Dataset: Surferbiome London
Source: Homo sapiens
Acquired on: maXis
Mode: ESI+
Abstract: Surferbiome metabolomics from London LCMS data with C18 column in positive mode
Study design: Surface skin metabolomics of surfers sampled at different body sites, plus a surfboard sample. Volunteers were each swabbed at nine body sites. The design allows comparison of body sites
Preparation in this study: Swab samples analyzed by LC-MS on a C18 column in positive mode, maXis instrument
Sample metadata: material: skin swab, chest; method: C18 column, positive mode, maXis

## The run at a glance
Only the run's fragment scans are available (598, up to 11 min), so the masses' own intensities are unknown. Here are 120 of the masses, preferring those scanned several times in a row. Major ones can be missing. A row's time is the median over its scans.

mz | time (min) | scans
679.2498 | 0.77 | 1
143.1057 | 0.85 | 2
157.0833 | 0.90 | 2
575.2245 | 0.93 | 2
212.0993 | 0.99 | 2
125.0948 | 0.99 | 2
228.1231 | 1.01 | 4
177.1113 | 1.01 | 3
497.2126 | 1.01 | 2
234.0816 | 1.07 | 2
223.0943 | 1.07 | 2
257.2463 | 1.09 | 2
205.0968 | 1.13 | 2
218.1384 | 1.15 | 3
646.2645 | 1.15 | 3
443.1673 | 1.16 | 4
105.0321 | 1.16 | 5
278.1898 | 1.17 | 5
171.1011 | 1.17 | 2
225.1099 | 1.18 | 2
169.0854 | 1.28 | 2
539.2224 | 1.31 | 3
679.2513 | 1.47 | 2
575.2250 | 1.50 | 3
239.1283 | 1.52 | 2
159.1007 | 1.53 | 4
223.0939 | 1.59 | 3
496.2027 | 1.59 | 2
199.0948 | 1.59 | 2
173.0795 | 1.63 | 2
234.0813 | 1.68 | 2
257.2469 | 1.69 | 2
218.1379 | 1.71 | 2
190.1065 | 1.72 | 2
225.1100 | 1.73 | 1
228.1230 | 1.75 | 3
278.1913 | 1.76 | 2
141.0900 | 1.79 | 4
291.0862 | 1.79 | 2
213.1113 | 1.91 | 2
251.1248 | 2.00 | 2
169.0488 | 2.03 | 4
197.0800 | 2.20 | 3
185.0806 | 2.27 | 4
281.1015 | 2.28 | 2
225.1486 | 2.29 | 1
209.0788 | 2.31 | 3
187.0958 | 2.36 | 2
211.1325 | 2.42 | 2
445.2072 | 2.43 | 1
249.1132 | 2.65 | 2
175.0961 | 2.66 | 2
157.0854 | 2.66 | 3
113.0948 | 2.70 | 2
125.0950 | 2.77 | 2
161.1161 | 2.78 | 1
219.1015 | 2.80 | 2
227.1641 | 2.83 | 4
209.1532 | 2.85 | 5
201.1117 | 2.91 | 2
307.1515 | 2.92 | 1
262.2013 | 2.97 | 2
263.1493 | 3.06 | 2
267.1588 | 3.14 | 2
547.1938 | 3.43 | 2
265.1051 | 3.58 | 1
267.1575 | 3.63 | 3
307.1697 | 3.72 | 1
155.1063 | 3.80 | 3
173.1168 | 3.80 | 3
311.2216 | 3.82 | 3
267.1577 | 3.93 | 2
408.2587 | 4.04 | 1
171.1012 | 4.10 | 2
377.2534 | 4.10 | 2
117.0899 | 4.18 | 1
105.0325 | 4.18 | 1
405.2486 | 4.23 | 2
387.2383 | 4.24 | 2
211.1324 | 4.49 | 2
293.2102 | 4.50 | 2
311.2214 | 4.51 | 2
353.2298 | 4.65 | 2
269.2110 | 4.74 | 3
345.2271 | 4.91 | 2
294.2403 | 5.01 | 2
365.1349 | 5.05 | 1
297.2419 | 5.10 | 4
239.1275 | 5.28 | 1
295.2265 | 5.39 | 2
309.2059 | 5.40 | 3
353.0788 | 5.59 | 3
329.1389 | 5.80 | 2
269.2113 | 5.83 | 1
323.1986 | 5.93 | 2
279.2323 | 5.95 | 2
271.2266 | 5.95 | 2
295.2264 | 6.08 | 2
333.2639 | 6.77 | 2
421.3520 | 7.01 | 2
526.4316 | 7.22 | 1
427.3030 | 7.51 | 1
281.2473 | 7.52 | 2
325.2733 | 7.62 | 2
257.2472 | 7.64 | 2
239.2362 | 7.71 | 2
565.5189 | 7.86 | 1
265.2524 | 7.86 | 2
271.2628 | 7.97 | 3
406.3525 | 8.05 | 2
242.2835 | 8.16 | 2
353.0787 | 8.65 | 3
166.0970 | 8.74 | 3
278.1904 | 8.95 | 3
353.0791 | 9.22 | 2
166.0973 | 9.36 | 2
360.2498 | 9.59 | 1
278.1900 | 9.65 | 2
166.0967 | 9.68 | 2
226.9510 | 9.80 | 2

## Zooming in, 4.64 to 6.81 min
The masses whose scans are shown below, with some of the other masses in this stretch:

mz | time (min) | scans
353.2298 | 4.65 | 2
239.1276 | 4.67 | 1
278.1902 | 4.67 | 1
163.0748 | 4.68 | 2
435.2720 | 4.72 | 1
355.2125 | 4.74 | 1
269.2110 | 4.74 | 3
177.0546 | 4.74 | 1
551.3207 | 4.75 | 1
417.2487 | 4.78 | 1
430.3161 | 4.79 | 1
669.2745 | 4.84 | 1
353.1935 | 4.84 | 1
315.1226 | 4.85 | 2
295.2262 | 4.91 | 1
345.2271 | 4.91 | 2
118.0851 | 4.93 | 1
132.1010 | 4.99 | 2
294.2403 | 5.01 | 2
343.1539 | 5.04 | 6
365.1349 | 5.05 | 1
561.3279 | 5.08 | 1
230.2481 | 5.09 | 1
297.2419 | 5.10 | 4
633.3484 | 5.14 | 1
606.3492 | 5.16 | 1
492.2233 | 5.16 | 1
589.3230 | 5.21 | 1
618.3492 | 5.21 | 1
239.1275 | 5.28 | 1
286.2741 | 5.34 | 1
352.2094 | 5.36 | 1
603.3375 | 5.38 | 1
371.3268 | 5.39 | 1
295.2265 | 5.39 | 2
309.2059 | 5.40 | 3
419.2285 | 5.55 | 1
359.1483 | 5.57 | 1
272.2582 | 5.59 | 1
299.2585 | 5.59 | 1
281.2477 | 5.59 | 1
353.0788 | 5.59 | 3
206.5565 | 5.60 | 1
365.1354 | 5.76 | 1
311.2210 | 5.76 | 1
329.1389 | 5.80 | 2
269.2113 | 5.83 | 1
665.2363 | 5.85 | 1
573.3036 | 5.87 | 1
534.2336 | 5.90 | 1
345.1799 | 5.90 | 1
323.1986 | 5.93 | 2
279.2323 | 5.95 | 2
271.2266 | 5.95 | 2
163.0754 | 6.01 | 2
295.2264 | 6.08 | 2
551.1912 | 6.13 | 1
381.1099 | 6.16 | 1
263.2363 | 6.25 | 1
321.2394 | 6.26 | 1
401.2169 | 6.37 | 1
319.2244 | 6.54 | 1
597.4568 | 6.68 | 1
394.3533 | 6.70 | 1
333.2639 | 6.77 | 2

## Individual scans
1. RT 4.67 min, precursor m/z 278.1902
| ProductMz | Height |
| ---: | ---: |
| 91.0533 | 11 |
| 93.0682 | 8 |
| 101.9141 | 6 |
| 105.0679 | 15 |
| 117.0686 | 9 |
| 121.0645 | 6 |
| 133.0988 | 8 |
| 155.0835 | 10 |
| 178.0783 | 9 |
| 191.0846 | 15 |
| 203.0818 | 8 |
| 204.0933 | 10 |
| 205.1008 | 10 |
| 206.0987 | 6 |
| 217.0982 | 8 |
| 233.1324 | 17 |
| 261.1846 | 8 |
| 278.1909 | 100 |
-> Ion formula C20H24N+; adduct and structure open.

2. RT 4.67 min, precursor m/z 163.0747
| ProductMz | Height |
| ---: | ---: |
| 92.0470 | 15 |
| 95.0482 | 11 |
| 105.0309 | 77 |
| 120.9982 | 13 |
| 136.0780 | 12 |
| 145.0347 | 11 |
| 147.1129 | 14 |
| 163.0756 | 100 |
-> Ion formula C10H11O2+; adduct and structure open. This scan alone may not settle the call.

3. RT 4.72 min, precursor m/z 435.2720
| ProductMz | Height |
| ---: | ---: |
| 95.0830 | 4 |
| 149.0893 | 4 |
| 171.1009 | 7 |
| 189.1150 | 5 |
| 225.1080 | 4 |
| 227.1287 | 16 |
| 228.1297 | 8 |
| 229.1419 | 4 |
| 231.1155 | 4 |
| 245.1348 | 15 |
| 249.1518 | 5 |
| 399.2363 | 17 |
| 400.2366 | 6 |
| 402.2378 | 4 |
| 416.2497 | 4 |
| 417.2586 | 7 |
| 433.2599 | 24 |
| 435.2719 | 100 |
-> Losses from the precursor: H2O to 417.2586. Formula: undetermined. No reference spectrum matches.

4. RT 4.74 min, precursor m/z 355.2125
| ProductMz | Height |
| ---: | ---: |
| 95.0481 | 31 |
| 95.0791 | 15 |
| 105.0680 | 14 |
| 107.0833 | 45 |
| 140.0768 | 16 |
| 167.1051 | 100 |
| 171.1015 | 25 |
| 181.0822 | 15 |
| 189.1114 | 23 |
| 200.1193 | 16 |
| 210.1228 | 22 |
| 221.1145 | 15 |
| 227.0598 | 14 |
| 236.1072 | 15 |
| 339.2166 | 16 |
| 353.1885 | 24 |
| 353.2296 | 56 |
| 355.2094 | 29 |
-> Ion formula probably C19H31O6+. Some main peaks are unassigned, so the spectrum may be mixed.

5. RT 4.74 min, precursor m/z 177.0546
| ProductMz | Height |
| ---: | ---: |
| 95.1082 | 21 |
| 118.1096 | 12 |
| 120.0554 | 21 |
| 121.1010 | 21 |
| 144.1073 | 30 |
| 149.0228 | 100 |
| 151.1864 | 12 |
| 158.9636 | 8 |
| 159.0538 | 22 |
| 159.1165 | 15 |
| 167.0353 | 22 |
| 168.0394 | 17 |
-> Ion formula probably C10H9O3+. Some main peaks are unassigned, so the spectrum may be mixed.

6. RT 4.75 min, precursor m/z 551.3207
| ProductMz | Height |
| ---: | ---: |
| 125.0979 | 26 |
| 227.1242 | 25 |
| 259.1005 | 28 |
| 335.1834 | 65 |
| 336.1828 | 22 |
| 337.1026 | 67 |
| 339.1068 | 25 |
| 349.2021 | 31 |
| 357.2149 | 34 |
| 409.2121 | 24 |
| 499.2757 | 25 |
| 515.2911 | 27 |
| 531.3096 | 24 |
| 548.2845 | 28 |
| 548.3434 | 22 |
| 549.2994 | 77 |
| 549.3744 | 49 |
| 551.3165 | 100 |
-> Losses from the precursor: HF to 531.3096. Formula: undetermined. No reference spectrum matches.

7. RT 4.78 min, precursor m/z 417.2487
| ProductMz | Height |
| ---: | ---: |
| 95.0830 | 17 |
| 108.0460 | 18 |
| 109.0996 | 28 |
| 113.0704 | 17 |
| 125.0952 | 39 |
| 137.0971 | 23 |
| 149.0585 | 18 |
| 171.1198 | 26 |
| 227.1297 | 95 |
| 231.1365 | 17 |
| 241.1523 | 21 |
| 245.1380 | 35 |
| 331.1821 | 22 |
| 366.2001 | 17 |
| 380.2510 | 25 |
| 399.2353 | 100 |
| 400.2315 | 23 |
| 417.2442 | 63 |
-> Ion formula probably C21H37O8+.

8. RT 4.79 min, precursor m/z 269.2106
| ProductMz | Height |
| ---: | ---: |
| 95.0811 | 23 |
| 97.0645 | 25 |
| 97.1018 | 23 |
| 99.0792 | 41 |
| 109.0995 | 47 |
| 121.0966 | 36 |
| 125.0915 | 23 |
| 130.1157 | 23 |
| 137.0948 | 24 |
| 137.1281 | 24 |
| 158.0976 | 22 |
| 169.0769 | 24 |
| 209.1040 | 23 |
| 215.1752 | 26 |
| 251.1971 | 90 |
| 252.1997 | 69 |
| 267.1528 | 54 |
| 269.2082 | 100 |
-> Ion formula probably C16H29O3+. Some main peaks are unassigned, so the spectrum may be mixed.

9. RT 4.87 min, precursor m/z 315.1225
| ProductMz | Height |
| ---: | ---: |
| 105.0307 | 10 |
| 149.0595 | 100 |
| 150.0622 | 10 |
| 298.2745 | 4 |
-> [M+H]+ of C18H18O5; best candidate, uncertain: Diethylene glycol dibenzoate, O=C(OCCOCCOC(=O)c1ccccc1)c1ccccc1. This scan alone may not settle the call.
Peak formulas, by exact mass: m/z 149.0595 C9H9O2+ (loss of C9H10O3)
Possible structures for C18H18O5 [M+H]+ (probability): Diethylene glycol dibenzoate, O=C(OCCOCCOC(=O)c1ccccc1)c1ccccc1, p=50%; something else, p=50%

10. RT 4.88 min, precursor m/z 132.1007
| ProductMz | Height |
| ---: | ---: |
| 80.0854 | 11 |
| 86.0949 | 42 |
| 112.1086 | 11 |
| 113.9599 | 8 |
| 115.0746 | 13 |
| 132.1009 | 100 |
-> Losses from the precursor: NH3 to 115.0746, CH2O2 to 86.0949. Formula: undetermined. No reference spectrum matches.

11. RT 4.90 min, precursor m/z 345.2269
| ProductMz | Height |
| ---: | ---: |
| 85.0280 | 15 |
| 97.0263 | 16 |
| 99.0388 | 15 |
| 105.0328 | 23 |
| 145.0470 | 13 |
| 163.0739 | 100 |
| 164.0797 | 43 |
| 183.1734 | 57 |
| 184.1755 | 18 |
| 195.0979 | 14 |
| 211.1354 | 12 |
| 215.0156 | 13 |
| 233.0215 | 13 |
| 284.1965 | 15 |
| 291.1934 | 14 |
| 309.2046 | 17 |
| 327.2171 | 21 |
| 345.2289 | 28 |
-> Ion formula probably C18H33O6+.
Peak formulas, by exact mass: m/z 85.0280 C4H5O2+; m/z 105.0328 C7H5O+; m/z 163.0739 C10H11O2+; m/z 183.1734 C12H23O+ (loss of C6H10O5); m/z 291.1934 C18H27O3+ (loss of 3 H2O); m/z 309.2046 C18H29O4+ (loss of 2 H2O); m/z 327.2171 C18H31O5+ (loss of H2O); m/z 345.2289 precursor
Possible structures for C18H32O6 [M+H]+ (probability): 2-(2-dodecanoyloxypropanoyloxy)propanoic acid, CCCCCCCCCCCC(=O)OC(C)C(=O)OC(C)C(=O)O, p=11%; CCCCCCCCCCCC(=O)OC1C(=O)COC(CO)C1O, p=4%; something else, p=85%

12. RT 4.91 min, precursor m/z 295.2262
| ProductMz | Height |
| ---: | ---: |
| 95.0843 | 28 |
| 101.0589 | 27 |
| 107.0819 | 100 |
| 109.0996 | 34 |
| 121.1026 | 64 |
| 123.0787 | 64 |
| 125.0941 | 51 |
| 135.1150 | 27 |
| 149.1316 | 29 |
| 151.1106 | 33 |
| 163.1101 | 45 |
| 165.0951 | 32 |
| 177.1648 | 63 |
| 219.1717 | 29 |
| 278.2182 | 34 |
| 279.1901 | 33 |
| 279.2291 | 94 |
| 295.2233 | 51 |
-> Small ions: 149.1316 C11H17+, 95.0843 C7H11+. Formula: undetermined. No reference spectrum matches.

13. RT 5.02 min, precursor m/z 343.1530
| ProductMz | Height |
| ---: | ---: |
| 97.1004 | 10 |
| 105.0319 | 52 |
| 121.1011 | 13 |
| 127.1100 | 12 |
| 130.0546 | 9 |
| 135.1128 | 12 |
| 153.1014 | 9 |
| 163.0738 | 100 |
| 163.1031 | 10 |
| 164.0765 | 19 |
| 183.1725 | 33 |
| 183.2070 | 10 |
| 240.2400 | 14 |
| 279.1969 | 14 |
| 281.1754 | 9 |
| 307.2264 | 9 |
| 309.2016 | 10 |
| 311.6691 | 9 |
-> [M+H]+ of C20H22O5; a weak lead is Di(propylene glycol) dibenzoate, CC(COCC(C)OC(=O)c1ccccc1)OC(=O)c1ccccc1 or something close to it.

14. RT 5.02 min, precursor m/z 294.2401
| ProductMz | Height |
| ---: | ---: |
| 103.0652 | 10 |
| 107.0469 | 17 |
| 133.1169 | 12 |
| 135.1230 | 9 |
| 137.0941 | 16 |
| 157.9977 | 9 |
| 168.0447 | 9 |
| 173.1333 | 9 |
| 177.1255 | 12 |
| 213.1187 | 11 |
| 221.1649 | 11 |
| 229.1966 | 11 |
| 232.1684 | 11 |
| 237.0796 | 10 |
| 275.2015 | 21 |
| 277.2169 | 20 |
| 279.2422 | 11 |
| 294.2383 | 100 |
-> Ion formula probably C16H33NNaO2+. Another ion of the same compound would help confirm this.

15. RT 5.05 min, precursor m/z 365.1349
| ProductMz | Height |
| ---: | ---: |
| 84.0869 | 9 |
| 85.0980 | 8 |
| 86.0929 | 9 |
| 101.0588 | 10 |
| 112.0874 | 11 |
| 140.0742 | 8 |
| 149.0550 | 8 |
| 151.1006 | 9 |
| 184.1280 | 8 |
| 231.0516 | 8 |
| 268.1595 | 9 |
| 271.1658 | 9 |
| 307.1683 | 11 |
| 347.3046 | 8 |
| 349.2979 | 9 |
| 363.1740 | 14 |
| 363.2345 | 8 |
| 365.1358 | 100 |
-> Ion formula probably C20H22NaO5+. Another ion of the same compound would help confirm this.

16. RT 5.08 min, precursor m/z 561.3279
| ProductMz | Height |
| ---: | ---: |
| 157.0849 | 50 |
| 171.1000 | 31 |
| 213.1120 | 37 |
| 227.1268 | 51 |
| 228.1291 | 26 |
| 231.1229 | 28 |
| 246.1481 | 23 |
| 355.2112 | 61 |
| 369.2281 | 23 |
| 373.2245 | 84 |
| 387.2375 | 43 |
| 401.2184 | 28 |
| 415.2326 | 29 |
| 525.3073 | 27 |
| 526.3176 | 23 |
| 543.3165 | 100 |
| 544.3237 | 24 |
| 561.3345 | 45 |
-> Ion formula probably C28H49O11+.
Peak formulas, by exact mass: m/z 157.0849 C8H13O3+; m/z 171.1000 C9H15O3+; m/z 213.1120 C11H17O4+; m/z 227.1268 C12H19O4+; m/z 231.1229 C11H19O5+; m/z 355.2112 C19H31O6+; m/z 387.2375 C20H35O7+ (loss of C8H14O4); m/z 415.2326 C21H35O8+ (loss of C7H14O3); m/z 543.3165 C28H47O10+ (loss of H2O); m/z 544.3237 C28H48O10+•

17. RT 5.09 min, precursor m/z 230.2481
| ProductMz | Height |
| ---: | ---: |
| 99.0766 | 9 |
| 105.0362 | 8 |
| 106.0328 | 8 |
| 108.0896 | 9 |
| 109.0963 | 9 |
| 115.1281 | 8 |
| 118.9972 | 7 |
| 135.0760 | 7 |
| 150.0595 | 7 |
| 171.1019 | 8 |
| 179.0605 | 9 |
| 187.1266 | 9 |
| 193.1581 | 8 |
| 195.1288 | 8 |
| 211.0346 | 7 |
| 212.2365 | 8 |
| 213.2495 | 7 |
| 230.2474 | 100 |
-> Ion formula probably C14H32NO+.

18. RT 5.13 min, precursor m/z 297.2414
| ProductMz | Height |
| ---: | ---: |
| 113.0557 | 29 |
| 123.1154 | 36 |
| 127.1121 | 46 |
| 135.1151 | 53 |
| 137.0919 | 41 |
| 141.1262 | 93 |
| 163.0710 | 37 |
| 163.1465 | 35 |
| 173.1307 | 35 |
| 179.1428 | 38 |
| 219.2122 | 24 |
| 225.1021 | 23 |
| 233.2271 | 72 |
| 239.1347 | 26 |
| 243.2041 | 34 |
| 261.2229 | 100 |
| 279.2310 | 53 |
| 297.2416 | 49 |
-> Ion formula probably C18H33O3+.

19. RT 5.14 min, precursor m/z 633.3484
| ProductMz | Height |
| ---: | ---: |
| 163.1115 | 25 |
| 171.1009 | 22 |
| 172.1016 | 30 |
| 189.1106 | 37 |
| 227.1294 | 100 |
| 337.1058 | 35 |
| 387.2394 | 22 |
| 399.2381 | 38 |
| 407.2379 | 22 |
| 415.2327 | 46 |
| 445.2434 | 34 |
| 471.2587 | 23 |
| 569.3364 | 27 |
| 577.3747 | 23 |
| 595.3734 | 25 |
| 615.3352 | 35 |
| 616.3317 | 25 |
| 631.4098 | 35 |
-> Losses from the precursor: H2O to 615.3352. Small ions: 163.1115 C11H15O+. Formula: undetermined. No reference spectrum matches.

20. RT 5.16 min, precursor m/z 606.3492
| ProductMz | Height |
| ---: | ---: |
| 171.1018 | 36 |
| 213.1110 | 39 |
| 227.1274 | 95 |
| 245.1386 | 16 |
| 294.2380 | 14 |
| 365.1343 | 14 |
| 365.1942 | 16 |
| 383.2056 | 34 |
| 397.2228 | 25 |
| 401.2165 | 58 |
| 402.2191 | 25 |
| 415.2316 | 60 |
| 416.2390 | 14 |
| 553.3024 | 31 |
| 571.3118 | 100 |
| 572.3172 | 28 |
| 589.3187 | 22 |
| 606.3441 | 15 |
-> Ion formula probably C29H52NO12+.
Peak formulas, by exact mass: m/z 171.1018 C9H15O3+; m/z 213.1110 C11H17O4+; m/z 227.1274 C12H19O4+; m/z 245.1386 C12H21O5+; m/z 383.2056 C20H31O7+; m/z 397.2228 C21H33O7+; m/z 401.2165 C20H33O8+; m/z 415.2316 C21H35O8+ (loss of C8H17NO4); m/z 416.2390 C21H36O8+•; m/z 571.3118 C29H47O11+ (loss of H2O + NH3); m/z 589.3187 C29H49O12+ (loss of NH3); m/z 606.3441 precursor

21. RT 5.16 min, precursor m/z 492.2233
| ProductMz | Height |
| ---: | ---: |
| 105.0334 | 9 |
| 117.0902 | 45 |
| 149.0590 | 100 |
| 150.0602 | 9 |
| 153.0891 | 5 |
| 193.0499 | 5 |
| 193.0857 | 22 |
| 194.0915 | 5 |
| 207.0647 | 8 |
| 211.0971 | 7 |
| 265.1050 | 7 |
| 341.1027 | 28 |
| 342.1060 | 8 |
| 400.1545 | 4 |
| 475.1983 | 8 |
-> Ion formula probably C25H34NO9+. Another ion of the same compound would help confirm this.
Peak formulas, by exact mass: m/z 105.0334 C7H5O+; m/z 117.0902 C6H13O2+; m/z 149.0590 C9H9O2+; m/z 193.0499 C10H9O4+; m/z 193.0857 C11H13O3+; m/z 207.0647 C11H11O4+; m/z 265.1050 C14H17O5+

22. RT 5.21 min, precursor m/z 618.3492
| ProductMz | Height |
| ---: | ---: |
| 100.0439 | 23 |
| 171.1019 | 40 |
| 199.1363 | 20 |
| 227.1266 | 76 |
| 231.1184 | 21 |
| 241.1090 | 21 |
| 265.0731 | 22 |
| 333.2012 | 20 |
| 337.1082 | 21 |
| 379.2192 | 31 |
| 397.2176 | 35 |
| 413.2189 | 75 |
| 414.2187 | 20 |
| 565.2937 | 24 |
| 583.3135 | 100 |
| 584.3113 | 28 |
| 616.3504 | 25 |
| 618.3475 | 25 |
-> Small ions: 171.1019 C9H15O3+. Formula: undetermined. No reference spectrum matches.

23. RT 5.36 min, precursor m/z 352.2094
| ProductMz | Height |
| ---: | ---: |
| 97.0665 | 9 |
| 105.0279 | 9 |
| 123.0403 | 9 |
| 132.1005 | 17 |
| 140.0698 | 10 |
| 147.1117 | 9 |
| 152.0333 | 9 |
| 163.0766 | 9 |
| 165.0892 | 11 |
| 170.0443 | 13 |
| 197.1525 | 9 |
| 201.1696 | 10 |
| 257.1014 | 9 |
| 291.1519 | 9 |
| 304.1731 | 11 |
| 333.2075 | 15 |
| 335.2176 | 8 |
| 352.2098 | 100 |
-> Ion formula C17H31NNaO5+; adduct and structure open. Another ion of the same compound would help confirm this.

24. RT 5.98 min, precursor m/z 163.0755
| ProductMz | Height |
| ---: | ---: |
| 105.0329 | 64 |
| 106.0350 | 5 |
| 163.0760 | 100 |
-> Ion formula C10H11O2+; adduct and structure open. Possibly formed in the source.
Peak formulas, by exact mass: m/z 105.0329 C7H5O+ (loss of C3H6O); m/z 163.0760 precursor

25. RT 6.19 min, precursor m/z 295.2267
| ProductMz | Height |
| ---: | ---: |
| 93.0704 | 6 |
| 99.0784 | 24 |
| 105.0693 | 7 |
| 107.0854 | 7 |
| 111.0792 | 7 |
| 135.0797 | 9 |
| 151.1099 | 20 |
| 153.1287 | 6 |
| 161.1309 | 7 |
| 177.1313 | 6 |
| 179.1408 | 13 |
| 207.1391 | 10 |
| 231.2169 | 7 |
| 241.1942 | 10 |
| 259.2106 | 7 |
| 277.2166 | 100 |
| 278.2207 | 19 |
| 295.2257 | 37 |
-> Ion formula C18H31O3+; adduct and structure open.
Peak formulas, by exact mass: m/z 93.0704 C7H9+; m/z 105.0693 C8H9+ (loss of C10H22O3); m/z 107.0854 C8H11+ (loss of C10H20O3); m/z 111.0792 C7H11O+ (loss of C11H20O2); m/z 135.0797 C9H11O+ (loss of C9H20O2); m/z 161.1309 C12H17+ (loss of C6H14O3); m/z 241.1942 C18H25+ (loss of 3 H2O); m/z 277.2166 C18H29O2+ (loss of H2O); m/z 295.2257 precursor

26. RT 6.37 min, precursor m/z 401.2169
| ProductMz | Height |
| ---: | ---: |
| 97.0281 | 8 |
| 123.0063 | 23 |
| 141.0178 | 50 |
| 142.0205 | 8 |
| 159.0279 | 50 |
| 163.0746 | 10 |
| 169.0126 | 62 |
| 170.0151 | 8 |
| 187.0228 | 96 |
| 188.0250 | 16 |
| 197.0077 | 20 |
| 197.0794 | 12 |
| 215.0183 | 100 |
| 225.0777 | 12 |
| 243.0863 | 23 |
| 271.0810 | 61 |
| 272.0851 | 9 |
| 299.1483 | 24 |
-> C20H33O8+; most likely C20H32O8 as [M+H]+. No structure assigned. Likely class: Carboxylic acids and derivatives.
Peak formulas, by exact mass: m/z 97.0281 C5H5O2+; m/z 141.0178 C6H5O4+; m/z 159.0279 C6H7O5+; m/z 163.0746 C10H11O2+; m/z 169.0126 C7H5O5+; m/z 187.0228 C7H7O6+; m/z 197.0077 C8H5O6+; m/z 197.0794 C10H13O4+; m/z 215.0183 C8H7O7+ (loss of C12H26O); m/z 243.0863 C11H15O6+ (loss of C9H18O2); m/z 271.0810 C12H15O7+ (loss of C8H18O); m/z 299.1483 C15H23O6+ (loss of C5H10O2)

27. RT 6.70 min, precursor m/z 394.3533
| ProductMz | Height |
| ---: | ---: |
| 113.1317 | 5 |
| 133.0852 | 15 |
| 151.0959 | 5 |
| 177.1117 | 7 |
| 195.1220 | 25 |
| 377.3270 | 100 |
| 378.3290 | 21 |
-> C21H48NO5+; most likely C21H44O5 as [M+NH4]+. No structure assigned. Likely class: Organooxygen compounds.
Peak formulas, by exact mass: m/z 113.1317 C8H17+; m/z 151.0959 C6H15O4+; m/z 195.1220 C8H19O5+ (loss of C13H29N); m/z 377.3270 C21H45O5+ (loss of NH3)
Possible structures for C21H44O5 [M+NH4]+ (probability): 2-[2-[2-(2-tridecoxyethoxy)ethoxy]ethoxy]ethanol, CCCCCCCCCCCCCOCCOCCOCCOCCO, p=24%; 2-[2-[2-[2-(11-methyldodecoxy)ethoxy]ethoxy]ethoxy]ethanol, CC(C)CCCCCCCCCCOCCOCCOCCOCCO, p=10%; CCCCCCCCCC(C)CCOCCOCCOCCOCCO (in silico), p=3%; something else, p=63%

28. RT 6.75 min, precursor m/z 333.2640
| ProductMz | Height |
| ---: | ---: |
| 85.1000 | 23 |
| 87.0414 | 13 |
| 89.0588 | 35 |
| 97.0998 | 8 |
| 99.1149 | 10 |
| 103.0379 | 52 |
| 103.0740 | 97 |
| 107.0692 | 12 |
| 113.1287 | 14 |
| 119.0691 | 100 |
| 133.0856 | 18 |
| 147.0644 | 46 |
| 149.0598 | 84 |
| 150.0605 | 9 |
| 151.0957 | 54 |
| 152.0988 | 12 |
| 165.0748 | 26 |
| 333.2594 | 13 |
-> C18H37O5+; most likely C18H36O5 as [M+H]+. No structure assigned.
Peak formulas, by exact mass: m/z 85.1000 C6H13+; m/z 97.0998 C7H13+; m/z 103.0379 C4H7O3+; m/z 103.0740 C5H11O2+; m/z 107.0692 C4H11O3+; m/z 119.0691 C5H11O3+; m/z 147.0644 C6H11O4+ (loss of C12H26O); m/z 151.0957 C6H15O4+ (loss of C12H22O); m/z 165.0748 C6H13O5+ (loss of C12H24); m/z 333.2594 precursor
Possible structures for C18H36O5 [M+H]+ (probability): 2-[2-(2-dodecoxyethoxy)ethoxy]acetic acid, CCCCCCCCCCCCOCCOCCOCC(=O)O, p=29%; something else, p=71%

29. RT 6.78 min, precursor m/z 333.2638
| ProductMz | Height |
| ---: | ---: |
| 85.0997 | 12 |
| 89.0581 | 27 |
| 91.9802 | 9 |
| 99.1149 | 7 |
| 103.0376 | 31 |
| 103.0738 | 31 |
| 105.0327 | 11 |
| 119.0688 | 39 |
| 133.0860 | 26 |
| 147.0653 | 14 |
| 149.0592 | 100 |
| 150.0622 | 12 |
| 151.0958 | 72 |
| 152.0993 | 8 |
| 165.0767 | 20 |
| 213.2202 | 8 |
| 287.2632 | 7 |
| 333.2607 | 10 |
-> C18H37O5+; most likely C18H36O5 as [M+H]+. No structure assigned.

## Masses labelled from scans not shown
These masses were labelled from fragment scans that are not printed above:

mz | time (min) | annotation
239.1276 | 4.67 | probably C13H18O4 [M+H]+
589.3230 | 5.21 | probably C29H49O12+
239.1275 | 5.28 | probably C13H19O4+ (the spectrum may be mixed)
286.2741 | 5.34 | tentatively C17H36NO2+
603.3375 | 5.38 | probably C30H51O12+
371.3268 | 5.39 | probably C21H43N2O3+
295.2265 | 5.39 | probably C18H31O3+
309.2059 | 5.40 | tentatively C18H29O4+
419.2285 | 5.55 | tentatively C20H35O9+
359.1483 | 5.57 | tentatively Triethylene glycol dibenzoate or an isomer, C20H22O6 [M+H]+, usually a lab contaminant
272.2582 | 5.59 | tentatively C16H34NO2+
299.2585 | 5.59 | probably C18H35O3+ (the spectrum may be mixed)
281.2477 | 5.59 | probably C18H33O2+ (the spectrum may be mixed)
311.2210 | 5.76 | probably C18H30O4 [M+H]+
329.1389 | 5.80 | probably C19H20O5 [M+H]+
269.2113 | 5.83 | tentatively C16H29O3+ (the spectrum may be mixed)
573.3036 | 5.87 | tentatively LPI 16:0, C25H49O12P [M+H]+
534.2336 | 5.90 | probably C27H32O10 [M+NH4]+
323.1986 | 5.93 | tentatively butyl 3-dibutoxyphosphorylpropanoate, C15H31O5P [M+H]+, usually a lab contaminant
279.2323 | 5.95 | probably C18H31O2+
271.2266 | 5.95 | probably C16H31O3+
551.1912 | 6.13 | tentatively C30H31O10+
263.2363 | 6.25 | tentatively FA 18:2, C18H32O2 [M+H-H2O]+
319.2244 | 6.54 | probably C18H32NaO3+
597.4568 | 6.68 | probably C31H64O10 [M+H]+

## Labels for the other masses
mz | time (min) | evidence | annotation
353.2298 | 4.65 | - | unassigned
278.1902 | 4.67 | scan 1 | probably C20H24N+
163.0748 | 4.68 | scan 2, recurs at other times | probably C10H11O2+ (perhaps background, or a peak's tail)
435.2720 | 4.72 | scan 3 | unassigned
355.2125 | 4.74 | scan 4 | tentatively C19H31O6+ (the spectrum may be mixed)
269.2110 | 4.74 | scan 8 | tentatively C16H29O3+ (the spectrum may be mixed)
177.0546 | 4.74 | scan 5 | tentatively C10H9O3+ (the spectrum may be mixed)
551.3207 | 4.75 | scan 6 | unassigned
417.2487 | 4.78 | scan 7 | tentatively C21H37O8+
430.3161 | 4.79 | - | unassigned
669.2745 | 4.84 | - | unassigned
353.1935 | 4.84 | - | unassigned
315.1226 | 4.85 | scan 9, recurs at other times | tentatively Diethylene glycol dibenzoate, C18H18O5 [M+H]+, usually a lab contaminant (perhaps background, or a peak's tail)
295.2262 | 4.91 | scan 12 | unassigned
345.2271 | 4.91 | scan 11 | tentatively C18H33O6+
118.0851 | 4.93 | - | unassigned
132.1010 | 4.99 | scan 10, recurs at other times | unassigned (perhaps background, or a peak's tail)
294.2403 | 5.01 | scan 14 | tentatively C16H33NNaO2+
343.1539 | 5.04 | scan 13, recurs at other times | tentatively Di(propylene glycol) dibenzoate or an isomer, C20H22O5 [M+H]+, usually a lab contaminant (perhaps background, or a peak's tail)
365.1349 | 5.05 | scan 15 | tentatively C20H22NaO5+
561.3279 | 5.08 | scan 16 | tentatively C28H49O11+
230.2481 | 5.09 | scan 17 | tentatively C14H32NO+
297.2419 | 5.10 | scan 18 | tentatively C18H33O3+
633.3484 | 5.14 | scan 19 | unassigned
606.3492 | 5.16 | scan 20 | tentatively C29H52NO12+
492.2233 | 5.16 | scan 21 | tentatively C25H34NO9+
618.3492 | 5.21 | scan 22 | unassigned
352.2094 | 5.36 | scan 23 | probably C17H31NNaO5+
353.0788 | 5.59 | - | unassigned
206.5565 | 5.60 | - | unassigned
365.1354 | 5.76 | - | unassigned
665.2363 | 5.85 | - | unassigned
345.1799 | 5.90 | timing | probably [M+Na]+ of the molecule that gives 323.1986 (tentatively butyl 3-dibutoxyphosphorylpropanoate), usually a lab contaminant
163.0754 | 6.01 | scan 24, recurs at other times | C10H11O2+ (perhaps background, or a peak's tail)
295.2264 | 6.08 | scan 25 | C18H31O3+
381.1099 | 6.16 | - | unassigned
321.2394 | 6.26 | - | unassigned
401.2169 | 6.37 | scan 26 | probably C20H32O8 [M+H]+
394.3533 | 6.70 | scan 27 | probably C21H44O5 [M+NH4]+
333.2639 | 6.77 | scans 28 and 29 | probably C18H36O5 [M+H]+

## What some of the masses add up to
- At 5.93 min, 2 masses probably come from one molecule, tentatively butyl 3-dibutoxyphosphorylpropanoate (C15H31O5P), usually a lab contaminant: 323.1986 [M+H]+ and 345.1799 [M+Na]+.